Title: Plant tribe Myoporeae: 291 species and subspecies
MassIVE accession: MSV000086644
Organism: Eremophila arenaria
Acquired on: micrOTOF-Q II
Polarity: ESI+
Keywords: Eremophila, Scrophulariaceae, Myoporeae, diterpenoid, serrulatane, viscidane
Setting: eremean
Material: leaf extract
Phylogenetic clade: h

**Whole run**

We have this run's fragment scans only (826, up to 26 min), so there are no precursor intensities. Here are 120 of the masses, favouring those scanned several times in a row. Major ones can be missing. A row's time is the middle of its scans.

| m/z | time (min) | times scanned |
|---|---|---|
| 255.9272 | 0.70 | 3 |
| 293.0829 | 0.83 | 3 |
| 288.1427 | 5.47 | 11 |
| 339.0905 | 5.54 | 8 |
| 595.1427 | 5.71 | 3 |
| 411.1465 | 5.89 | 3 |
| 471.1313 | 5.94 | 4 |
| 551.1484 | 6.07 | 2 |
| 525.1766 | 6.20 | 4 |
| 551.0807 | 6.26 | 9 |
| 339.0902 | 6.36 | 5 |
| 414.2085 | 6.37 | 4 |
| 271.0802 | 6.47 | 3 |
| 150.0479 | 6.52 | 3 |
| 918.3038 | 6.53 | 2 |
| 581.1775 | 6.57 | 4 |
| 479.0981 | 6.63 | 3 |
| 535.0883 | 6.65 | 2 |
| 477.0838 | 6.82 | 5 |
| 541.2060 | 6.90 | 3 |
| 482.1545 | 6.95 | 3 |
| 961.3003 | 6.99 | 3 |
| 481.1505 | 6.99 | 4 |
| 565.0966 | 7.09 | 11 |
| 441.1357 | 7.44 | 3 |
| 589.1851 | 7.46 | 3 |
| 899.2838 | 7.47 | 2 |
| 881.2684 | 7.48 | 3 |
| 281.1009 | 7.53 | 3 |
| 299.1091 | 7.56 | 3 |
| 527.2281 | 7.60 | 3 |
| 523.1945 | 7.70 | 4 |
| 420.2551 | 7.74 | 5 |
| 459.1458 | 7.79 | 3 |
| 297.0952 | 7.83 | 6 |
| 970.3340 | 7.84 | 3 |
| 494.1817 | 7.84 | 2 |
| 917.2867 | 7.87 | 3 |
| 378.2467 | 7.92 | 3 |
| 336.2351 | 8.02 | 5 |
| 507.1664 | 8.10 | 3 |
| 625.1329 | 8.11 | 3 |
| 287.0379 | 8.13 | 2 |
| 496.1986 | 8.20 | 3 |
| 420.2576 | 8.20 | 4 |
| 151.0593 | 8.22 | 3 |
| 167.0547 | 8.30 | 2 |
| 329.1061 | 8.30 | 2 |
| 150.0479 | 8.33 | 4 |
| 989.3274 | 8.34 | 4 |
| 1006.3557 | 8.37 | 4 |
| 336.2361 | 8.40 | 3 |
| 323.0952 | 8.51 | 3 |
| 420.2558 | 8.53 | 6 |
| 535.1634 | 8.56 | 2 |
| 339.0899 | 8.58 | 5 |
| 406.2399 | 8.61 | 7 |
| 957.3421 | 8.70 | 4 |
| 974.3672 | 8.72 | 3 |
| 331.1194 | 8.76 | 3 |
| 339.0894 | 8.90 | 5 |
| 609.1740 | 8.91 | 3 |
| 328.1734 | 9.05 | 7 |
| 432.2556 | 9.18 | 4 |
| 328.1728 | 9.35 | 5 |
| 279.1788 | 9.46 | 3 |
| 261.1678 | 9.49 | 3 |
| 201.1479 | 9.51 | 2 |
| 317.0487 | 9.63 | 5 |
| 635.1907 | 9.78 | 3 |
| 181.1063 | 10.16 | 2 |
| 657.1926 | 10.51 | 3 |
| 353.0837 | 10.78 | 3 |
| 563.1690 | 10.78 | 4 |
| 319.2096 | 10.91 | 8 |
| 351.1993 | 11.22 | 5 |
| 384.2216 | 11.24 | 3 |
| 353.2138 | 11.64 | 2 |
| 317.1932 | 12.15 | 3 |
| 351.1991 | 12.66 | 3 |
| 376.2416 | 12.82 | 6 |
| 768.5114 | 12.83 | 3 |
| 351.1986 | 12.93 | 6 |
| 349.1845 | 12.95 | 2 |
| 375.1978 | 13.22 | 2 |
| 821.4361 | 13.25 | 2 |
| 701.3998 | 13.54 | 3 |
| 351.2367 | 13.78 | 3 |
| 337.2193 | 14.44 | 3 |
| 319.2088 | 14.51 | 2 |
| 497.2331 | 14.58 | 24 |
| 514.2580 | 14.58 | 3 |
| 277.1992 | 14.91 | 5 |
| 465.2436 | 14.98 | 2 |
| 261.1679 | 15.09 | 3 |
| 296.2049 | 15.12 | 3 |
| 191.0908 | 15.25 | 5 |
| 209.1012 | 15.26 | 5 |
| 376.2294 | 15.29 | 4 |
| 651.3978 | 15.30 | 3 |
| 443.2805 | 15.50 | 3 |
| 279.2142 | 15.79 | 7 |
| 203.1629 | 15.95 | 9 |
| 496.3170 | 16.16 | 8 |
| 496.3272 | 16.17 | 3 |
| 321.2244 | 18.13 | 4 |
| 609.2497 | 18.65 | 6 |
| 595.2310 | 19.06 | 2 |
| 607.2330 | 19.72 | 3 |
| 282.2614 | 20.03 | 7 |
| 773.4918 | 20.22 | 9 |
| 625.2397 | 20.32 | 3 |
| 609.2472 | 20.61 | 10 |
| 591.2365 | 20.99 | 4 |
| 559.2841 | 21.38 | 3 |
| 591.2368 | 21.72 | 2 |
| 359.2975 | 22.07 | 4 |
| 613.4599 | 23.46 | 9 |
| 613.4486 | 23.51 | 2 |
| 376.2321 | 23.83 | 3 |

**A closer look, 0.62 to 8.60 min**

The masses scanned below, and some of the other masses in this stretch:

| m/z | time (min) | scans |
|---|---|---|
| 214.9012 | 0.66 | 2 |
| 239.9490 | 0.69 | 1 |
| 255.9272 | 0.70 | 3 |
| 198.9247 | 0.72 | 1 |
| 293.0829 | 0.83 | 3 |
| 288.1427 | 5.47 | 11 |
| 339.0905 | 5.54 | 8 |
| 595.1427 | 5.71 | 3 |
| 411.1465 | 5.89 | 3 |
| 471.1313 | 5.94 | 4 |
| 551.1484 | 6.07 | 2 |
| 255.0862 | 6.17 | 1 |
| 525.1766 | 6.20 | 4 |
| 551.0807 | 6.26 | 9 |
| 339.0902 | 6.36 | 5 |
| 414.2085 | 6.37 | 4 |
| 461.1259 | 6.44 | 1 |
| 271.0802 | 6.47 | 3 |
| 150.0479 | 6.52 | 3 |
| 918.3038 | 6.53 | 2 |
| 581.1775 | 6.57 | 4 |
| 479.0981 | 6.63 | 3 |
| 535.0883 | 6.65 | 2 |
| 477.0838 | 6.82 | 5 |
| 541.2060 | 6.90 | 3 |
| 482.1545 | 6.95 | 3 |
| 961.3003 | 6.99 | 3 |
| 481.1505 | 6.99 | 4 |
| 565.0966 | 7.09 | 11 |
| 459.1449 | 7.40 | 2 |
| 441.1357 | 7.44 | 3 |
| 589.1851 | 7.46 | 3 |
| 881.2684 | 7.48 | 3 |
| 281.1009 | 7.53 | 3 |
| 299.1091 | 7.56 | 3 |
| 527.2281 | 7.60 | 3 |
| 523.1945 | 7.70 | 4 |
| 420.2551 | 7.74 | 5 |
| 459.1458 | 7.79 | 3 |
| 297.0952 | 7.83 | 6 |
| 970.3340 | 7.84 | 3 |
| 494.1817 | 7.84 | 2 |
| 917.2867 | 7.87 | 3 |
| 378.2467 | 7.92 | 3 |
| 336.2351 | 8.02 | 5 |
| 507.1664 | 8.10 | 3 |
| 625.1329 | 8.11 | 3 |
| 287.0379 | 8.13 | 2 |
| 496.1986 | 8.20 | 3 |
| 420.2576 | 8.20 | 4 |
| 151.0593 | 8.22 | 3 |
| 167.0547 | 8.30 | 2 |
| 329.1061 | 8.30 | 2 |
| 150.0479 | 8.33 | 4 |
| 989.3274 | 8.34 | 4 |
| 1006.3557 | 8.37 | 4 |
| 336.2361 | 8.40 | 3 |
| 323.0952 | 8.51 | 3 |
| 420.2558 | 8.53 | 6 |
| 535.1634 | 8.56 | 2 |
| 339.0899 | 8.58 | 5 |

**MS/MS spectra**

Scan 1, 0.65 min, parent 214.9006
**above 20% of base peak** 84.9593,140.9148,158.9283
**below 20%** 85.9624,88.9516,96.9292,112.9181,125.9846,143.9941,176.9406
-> Likely inorganic or metal-containing ion.

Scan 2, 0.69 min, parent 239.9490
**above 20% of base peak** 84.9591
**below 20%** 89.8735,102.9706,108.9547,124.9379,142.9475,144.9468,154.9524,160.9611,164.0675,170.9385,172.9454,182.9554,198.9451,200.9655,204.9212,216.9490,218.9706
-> Likely inorganic or metal-containing ion.

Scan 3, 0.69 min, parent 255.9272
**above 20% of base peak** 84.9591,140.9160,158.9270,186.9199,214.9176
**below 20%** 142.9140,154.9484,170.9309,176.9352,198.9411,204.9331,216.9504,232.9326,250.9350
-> Likely inorganic or metal-containing ion.

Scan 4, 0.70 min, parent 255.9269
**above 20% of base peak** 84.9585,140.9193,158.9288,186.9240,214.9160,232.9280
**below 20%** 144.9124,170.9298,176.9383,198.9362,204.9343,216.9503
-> Likely inorganic or metal-containing ion.

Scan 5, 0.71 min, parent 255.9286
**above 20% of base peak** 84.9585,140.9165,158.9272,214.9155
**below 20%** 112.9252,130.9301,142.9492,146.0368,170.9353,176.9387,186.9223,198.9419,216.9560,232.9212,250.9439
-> Likely inorganic or metal-containing ion.

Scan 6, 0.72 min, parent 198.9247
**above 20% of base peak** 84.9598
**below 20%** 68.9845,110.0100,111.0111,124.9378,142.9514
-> Likely inorganic or metal-containing ion.

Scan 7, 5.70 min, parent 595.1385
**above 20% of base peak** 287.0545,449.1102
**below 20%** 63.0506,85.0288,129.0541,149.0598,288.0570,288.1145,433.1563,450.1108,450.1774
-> C30H27O13+; most likely C30H26O13 as [M+H]+. No structure assigned. Likely class: Flavonoids.
Chance of each structure for C30H26O13 [M+H]+: Tiliroside, O=C(C=Cc1ccc(O)cc1)OCC1OC(Oc2c(-c3ccc(O)cc3)oc3cc(O)cc(O)c3c2=O)C(O)C(O)C1O 0.10 | buddlenoid A, O=C(C=Cc1ccc(O)cc1)OCC1OC(Oc2cc(O)c3c(=O)c(O)c(-c4ccc(O)cc4)oc3c2)C(O)C(O)C1O 0.05 | O=C(C=Cc1ccc(O)cc1)OCC1OC(Oc2cc3c(O)cc(=O)cc-3oc2-c2ccc(O)c(O)c2)C(O)C(O)C1O 0.04 | 7-O-(4-Hydroxycinnamoyl) astragalin, O=C(C=Cc1ccc(O)cc1)Oc1cc(O)c2c(=O)c(OC3OC(CO)C(O)C(O)C3O)c(-c3ccc(O)cc3)oc2c1 0.03 | other 0.78
Peaks: 449.1102 C21H21O11+ | 287.0545 C15H11O6+ | 149.0598 C9H9O2+ | 129.0541 C6H9O3+ | 85.0288 C4H5O2+

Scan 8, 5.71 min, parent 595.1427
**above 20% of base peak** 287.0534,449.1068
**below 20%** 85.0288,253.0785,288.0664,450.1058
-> C30H27O13+; most likely C30H26O13 as [M+H]+. No structure assigned. Likely class: Flavonoids.
Chance of each structure for C30H26O13 [M+H]+: Tiliroside, O=C(C=Cc1ccc(O)cc1)OCC1OC(Oc2c(-c3ccc(O)cc3)oc3cc(O)cc(O)c3c2=O)C(O)C(O)C1O 0.10 | buddlenoid A, O=C(C=Cc1ccc(O)cc1)OCC1OC(Oc2cc(O)c3c(=O)c(O)c(-c4ccc(O)cc4)oc3c2)C(O)C(O)C1O 0.05 | O=C(C=Cc1ccc(O)cc1)OCC1OC(Oc2cc3c(O)cc(=O)cc-3oc2-c2ccc(O)c(O)c2)C(O)C(O)C1O 0.04 | 7-O-(4-Hydroxycinnamoyl) astragalin, O=C(C=Cc1ccc(O)cc1)Oc1cc(O)c2c(=O)c(OC3OC(CO)C(O)C(O)C3O)c(-c3ccc(O)cc3)oc2c1 0.03 | other 0.78
Peaks: 287.0534 C15H11O6+ | 85.0288 C4H5O2+

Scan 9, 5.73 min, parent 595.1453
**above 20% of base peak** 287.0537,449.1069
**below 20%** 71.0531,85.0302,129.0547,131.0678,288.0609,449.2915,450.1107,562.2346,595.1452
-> C30H27O13+; most likely C30H26O13 as [M+H]+. No structure assigned. Likely class: Flavonoids.
Chance of each structure for C30H26O13 [M+H]+: Tiliroside, O=C(C=Cc1ccc(O)cc1)OCC1OC(Oc2c(-c3ccc(O)cc3)oc3cc(O)cc(O)c3c2=O)C(O)C(O)C1O 0.10 | buddlenoid A, O=C(C=Cc1ccc(O)cc1)OCC1OC(Oc2cc(O)c3c(=O)c(O)c(-c4ccc(O)cc4)oc3c2)C(O)C(O)C1O 0.05 | O=C(C=Cc1ccc(O)cc1)OCC1OC(Oc2cc3c(O)cc(=O)cc-3oc2-c2ccc(O)c(O)c2)C(O)C(O)C1O 0.04 | 7-O-(4-Hydroxycinnamoyl) astragalin, O=C(C=Cc1ccc(O)cc1)Oc1cc(O)c2c(=O)c(OC3OC(CO)C(O)C(O)C3O)c(-c3ccc(O)cc3)oc2c1 0.03 | other 0.78
Peaks: 595.1452 precursor | 449.1069 C21H21O11+ | 287.0537 C15H11O6+ | 85.0302 C4H5O2+

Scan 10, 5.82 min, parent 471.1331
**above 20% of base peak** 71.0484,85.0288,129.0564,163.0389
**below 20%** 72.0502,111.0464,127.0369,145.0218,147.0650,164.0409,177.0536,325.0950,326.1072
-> Likely metal adduct ion.

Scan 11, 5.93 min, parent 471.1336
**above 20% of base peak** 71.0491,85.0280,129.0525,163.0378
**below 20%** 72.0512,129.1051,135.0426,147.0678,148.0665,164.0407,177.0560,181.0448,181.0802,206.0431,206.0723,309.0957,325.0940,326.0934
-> Likely metal adduct ion.

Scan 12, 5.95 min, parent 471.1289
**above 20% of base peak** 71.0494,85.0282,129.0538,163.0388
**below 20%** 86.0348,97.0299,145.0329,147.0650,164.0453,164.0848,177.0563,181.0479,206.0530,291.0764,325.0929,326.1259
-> Likely metal adduct ion.

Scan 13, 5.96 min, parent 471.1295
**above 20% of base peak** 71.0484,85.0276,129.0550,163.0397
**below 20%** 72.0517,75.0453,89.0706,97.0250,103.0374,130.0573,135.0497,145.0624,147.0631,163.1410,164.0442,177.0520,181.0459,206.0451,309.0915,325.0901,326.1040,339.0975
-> Likely metal adduct ion.

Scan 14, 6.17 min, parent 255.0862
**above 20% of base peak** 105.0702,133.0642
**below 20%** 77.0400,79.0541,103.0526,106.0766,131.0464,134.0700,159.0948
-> Tentative composition C12H15O6+.
Peaks: 133.0642 C9H9O+ | 105.0702 C8H9+ | 103.0526 C8H7+ | 79.0541 C6H7+

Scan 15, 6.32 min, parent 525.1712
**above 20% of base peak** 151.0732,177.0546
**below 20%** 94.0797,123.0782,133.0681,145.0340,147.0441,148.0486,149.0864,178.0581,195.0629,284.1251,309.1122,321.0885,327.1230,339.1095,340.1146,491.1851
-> Tentative composition C26H30NaO10+. This ion alone may not settle the call.
Peaks: 339.1095 C16H19O8+ | 321.0885 C23H13O2+ | 177.0546 C10H9O3+ | 151.0732 C7H12NaO2+ | 147.0441 C9H7O2+

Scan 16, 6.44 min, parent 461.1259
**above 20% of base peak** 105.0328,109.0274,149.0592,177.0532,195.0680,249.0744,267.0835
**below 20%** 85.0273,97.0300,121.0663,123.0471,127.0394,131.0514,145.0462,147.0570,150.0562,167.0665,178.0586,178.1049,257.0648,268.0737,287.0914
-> C19H25O13+; most likely C19H24O13 as [M+H]+. No structure assigned.
Peaks: 287.0914 C16H15O5+ | 267.0835 C13H15O6+ | 257.0648 C11H13O7+ | 249.0744 C13H13O5+ | 177.0532 C10H9O3+ | 149.0592 C9H9O2+ | 127.0394 C6H7O3+ | 121.0663 C8H9O+ | 109.0274 C6H5O2+ | 105.0328 C7H5O+ | 97.0300 C5H5O2+ | 85.0273 C4H5O2+

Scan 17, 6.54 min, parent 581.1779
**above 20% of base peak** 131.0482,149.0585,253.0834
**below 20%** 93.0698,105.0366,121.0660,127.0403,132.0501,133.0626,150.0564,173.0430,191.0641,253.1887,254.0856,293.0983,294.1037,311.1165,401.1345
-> Tentative composition C27H33O14+.
Peaks: 253.0834 C16H13O3+ | 173.0430 C7H9O5+ | 149.0585 C9H9O2+ | 131.0482 C9H7O+ | 127.0403 C6H7O3+ | 121.0660 C8H9O+

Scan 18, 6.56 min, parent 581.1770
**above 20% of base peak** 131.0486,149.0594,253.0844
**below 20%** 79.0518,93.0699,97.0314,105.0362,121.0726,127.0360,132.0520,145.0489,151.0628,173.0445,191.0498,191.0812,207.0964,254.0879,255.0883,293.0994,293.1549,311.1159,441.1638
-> Tentative composition C27H33O14+.
Peaks: 311.1159 C15H19O7+ | 293.0994 C15H17O6+ | 253.0844 C16H13O3+ | 173.0445 C7H9O5+ | 149.0594 C9H9O2+ | 145.0489 C6H9O4+ | 131.0486 C9H7O+ | 93.0699 C7H9+

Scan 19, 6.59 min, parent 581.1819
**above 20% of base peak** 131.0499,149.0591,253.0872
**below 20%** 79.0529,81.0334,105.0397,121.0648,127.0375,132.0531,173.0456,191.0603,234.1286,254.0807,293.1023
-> Tentative composition C27H33O14+.
Peaks: 293.1023 C15H17O6+ | 253.0872 C16H13O3+ | 173.0456 C7H9O5+ | 149.0591 C9H9O2+ | 131.0499 C9H7O+ | 127.0375 C6H7O3+ | 121.0648 C8H9O+

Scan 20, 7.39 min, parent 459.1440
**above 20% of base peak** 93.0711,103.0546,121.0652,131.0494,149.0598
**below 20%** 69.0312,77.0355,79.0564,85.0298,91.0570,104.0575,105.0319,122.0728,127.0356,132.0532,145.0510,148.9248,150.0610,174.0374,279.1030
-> Tentative composition C20H27O12+.
Peaks: 149.0598 C9H9O2+ | 131.0494 C9H7O+ | 121.0652 C8H9O+ | 103.0546 C8H7+ | 93.0711 C7H9+

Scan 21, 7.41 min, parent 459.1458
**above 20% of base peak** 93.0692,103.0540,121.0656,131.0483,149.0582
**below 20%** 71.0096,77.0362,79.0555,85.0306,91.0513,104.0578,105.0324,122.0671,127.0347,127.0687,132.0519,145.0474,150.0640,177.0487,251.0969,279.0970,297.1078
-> Tentative composition C20H27O12+.
Peaks: 149.0582 C9H9O2+ | 131.0483 C9H7O+ | 121.0656 C8H9O+ | 103.0540 C8H7+ | 93.0692 C7H9+

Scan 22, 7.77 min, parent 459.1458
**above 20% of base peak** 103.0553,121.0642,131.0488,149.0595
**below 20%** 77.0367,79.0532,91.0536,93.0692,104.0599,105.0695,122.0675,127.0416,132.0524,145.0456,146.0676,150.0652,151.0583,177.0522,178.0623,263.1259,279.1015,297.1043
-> Tentative composition C20H27O12+.
Peaks: 149.0595 C9H9O2+ | 131.0488 C9H7O+ | 121.0642 C8H9O+ | 103.0553 C8H7+ | 93.0692 C7H9+ | 79.0532 C6H7+ | 77.0367 C6H5+

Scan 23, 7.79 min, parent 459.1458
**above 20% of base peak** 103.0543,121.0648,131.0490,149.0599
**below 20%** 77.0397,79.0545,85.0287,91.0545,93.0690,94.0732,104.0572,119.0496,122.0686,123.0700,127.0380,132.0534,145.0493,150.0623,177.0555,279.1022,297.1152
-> Tentative composition C20H27O12+.
Peaks: 149.0599 C9H9O2+ | 131.0490 C9H7O+ | 121.0648 C8H9O+ | 103.0543 C8H7+ | 93.0690 C7H9+ | 91.0545 C7H7+ | 79.0545 C6H7+

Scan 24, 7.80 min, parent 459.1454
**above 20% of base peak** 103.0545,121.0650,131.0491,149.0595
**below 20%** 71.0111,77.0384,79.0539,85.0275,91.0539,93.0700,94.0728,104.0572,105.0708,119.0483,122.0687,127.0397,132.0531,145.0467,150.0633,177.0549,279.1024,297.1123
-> Tentative composition C20H27O12+.
Peaks: 149.0595 C9H9O2+ | 131.0491 C9H7O+ | 121.0650 C8H9O+ | 103.0545 C8H7+ | 93.0700 C7H9+ | 91.0539 C7H7+ | 79.0539 C6H7+

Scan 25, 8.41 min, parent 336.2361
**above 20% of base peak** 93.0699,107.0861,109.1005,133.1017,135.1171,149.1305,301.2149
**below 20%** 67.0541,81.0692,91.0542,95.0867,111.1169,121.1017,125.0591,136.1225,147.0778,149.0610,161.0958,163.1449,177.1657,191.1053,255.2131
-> Tentative composition C16H34NO6+. This spectrum alone may not be enough to confirm it.
Peaks: 177.1657 C13H21+ | 161.0958 C11H13O+ | 149.1305 C11H17+ | 149.0610 C9H9O2+ | 135.1171 C10H15+ | 133.1017 C10H13+ | 125.0591 C7H9O2+ | 121.1017 C9H13+ | 111.1169 C8H15+ | 109.1005 C8H13+ | 107.0861 C8H11+ | 95.0867 C7H11+ | 93.0699 C7H9+ | 91.0542 C7H7+ | 81.0692 C6H9+ | 67.0541 C5H7+

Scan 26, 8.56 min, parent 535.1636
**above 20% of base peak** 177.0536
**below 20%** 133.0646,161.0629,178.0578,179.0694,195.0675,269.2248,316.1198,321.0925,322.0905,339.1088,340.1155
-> C22H31O15+; most likely C22H30O15 as [M+H]+. No structure assigned.
Chance of each structure for C22H30O15 [M+H]+: COc1ccc(C=CC(=O)OCC2OC(OCC(O)C(O)C(O)C(O)C(=O)O)C(O)C(O)C2O)cc1O (in silico) 0.13 | other 0.87
Peaks: 339.1088 C16H19O8+ | 179.0694 C10H11O3+ | 177.0536 C10H9O3+

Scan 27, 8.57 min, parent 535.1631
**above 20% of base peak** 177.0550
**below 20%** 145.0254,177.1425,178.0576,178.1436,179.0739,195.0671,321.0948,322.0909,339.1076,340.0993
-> C22H31O15+; most likely C22H30O15 as [M+H]+. No structure assigned.
Chance of each structure for C22H30O15 [M+H]+: COc1ccc(C=CC(=O)OCC2OC(OCC(O)C(O)C(O)C(O)C(=O)O)C(O)C(O)C2O)cc1O (in silico) 0.13 | other 0.87
Peaks: 339.1076 C16H19O8+ | 321.0948 C16H17O7+ | 177.0550 C10H9O3+

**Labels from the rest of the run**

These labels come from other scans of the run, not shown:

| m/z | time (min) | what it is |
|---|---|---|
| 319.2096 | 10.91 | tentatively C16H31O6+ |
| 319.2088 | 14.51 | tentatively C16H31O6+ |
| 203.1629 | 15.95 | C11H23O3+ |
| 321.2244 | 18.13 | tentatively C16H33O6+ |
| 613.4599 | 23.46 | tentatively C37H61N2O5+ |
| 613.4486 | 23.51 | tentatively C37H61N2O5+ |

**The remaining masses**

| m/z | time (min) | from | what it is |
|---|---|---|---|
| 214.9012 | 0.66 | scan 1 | probably an inorganic or metal-containing ion |
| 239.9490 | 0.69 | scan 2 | probably an inorganic or metal-containing ion |
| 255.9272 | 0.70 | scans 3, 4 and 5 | probably an inorganic or metal-containing ion |
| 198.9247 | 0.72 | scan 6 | probably an inorganic or metal-containing ion |
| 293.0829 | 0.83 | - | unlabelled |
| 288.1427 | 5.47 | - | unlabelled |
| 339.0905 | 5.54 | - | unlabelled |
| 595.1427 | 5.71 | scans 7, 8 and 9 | probably C30H26O13 [M+H]+ |
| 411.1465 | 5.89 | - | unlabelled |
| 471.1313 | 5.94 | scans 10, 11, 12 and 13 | probably a metal adduct ion |
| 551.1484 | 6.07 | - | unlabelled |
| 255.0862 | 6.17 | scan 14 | tentatively C12H15O6+ |
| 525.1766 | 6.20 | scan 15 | tentatively C26H30NaO10+ |
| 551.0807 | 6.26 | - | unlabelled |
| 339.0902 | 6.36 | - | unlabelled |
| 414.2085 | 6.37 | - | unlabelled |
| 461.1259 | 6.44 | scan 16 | probably C19H24O13 [M+H]+ |
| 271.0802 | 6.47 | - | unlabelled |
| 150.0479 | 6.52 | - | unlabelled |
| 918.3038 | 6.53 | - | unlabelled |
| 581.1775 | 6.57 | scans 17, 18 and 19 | tentatively C27H33O14+ |
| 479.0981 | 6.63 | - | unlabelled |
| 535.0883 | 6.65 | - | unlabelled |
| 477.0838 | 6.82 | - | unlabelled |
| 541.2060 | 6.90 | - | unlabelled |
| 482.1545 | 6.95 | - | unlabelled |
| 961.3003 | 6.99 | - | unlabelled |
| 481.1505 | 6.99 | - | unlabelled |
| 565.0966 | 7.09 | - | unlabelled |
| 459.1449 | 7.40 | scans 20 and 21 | tentatively C20H27O12+ |
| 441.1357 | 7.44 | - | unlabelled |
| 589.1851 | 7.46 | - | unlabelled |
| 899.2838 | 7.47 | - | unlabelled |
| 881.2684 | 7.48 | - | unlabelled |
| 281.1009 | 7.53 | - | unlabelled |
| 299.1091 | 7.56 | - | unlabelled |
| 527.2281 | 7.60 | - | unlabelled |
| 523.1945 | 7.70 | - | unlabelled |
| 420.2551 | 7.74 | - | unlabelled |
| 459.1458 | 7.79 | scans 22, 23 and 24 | tentatively C20H27O12+ |
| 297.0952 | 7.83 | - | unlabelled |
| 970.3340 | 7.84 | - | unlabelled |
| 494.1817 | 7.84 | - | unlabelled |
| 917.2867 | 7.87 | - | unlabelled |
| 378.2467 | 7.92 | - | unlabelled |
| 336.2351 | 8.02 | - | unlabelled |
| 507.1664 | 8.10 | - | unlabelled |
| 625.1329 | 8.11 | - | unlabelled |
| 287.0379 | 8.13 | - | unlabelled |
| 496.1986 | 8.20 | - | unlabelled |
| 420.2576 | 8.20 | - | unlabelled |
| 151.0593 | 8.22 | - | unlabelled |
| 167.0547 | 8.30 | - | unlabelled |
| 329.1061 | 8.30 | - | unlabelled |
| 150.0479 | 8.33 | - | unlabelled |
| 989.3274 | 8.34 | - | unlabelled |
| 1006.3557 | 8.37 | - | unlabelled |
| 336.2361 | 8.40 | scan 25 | tentatively C16H34NO6+ |
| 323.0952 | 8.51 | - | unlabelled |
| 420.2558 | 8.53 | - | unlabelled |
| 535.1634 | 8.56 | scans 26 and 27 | probably C22H30O15 [M+H]+ |
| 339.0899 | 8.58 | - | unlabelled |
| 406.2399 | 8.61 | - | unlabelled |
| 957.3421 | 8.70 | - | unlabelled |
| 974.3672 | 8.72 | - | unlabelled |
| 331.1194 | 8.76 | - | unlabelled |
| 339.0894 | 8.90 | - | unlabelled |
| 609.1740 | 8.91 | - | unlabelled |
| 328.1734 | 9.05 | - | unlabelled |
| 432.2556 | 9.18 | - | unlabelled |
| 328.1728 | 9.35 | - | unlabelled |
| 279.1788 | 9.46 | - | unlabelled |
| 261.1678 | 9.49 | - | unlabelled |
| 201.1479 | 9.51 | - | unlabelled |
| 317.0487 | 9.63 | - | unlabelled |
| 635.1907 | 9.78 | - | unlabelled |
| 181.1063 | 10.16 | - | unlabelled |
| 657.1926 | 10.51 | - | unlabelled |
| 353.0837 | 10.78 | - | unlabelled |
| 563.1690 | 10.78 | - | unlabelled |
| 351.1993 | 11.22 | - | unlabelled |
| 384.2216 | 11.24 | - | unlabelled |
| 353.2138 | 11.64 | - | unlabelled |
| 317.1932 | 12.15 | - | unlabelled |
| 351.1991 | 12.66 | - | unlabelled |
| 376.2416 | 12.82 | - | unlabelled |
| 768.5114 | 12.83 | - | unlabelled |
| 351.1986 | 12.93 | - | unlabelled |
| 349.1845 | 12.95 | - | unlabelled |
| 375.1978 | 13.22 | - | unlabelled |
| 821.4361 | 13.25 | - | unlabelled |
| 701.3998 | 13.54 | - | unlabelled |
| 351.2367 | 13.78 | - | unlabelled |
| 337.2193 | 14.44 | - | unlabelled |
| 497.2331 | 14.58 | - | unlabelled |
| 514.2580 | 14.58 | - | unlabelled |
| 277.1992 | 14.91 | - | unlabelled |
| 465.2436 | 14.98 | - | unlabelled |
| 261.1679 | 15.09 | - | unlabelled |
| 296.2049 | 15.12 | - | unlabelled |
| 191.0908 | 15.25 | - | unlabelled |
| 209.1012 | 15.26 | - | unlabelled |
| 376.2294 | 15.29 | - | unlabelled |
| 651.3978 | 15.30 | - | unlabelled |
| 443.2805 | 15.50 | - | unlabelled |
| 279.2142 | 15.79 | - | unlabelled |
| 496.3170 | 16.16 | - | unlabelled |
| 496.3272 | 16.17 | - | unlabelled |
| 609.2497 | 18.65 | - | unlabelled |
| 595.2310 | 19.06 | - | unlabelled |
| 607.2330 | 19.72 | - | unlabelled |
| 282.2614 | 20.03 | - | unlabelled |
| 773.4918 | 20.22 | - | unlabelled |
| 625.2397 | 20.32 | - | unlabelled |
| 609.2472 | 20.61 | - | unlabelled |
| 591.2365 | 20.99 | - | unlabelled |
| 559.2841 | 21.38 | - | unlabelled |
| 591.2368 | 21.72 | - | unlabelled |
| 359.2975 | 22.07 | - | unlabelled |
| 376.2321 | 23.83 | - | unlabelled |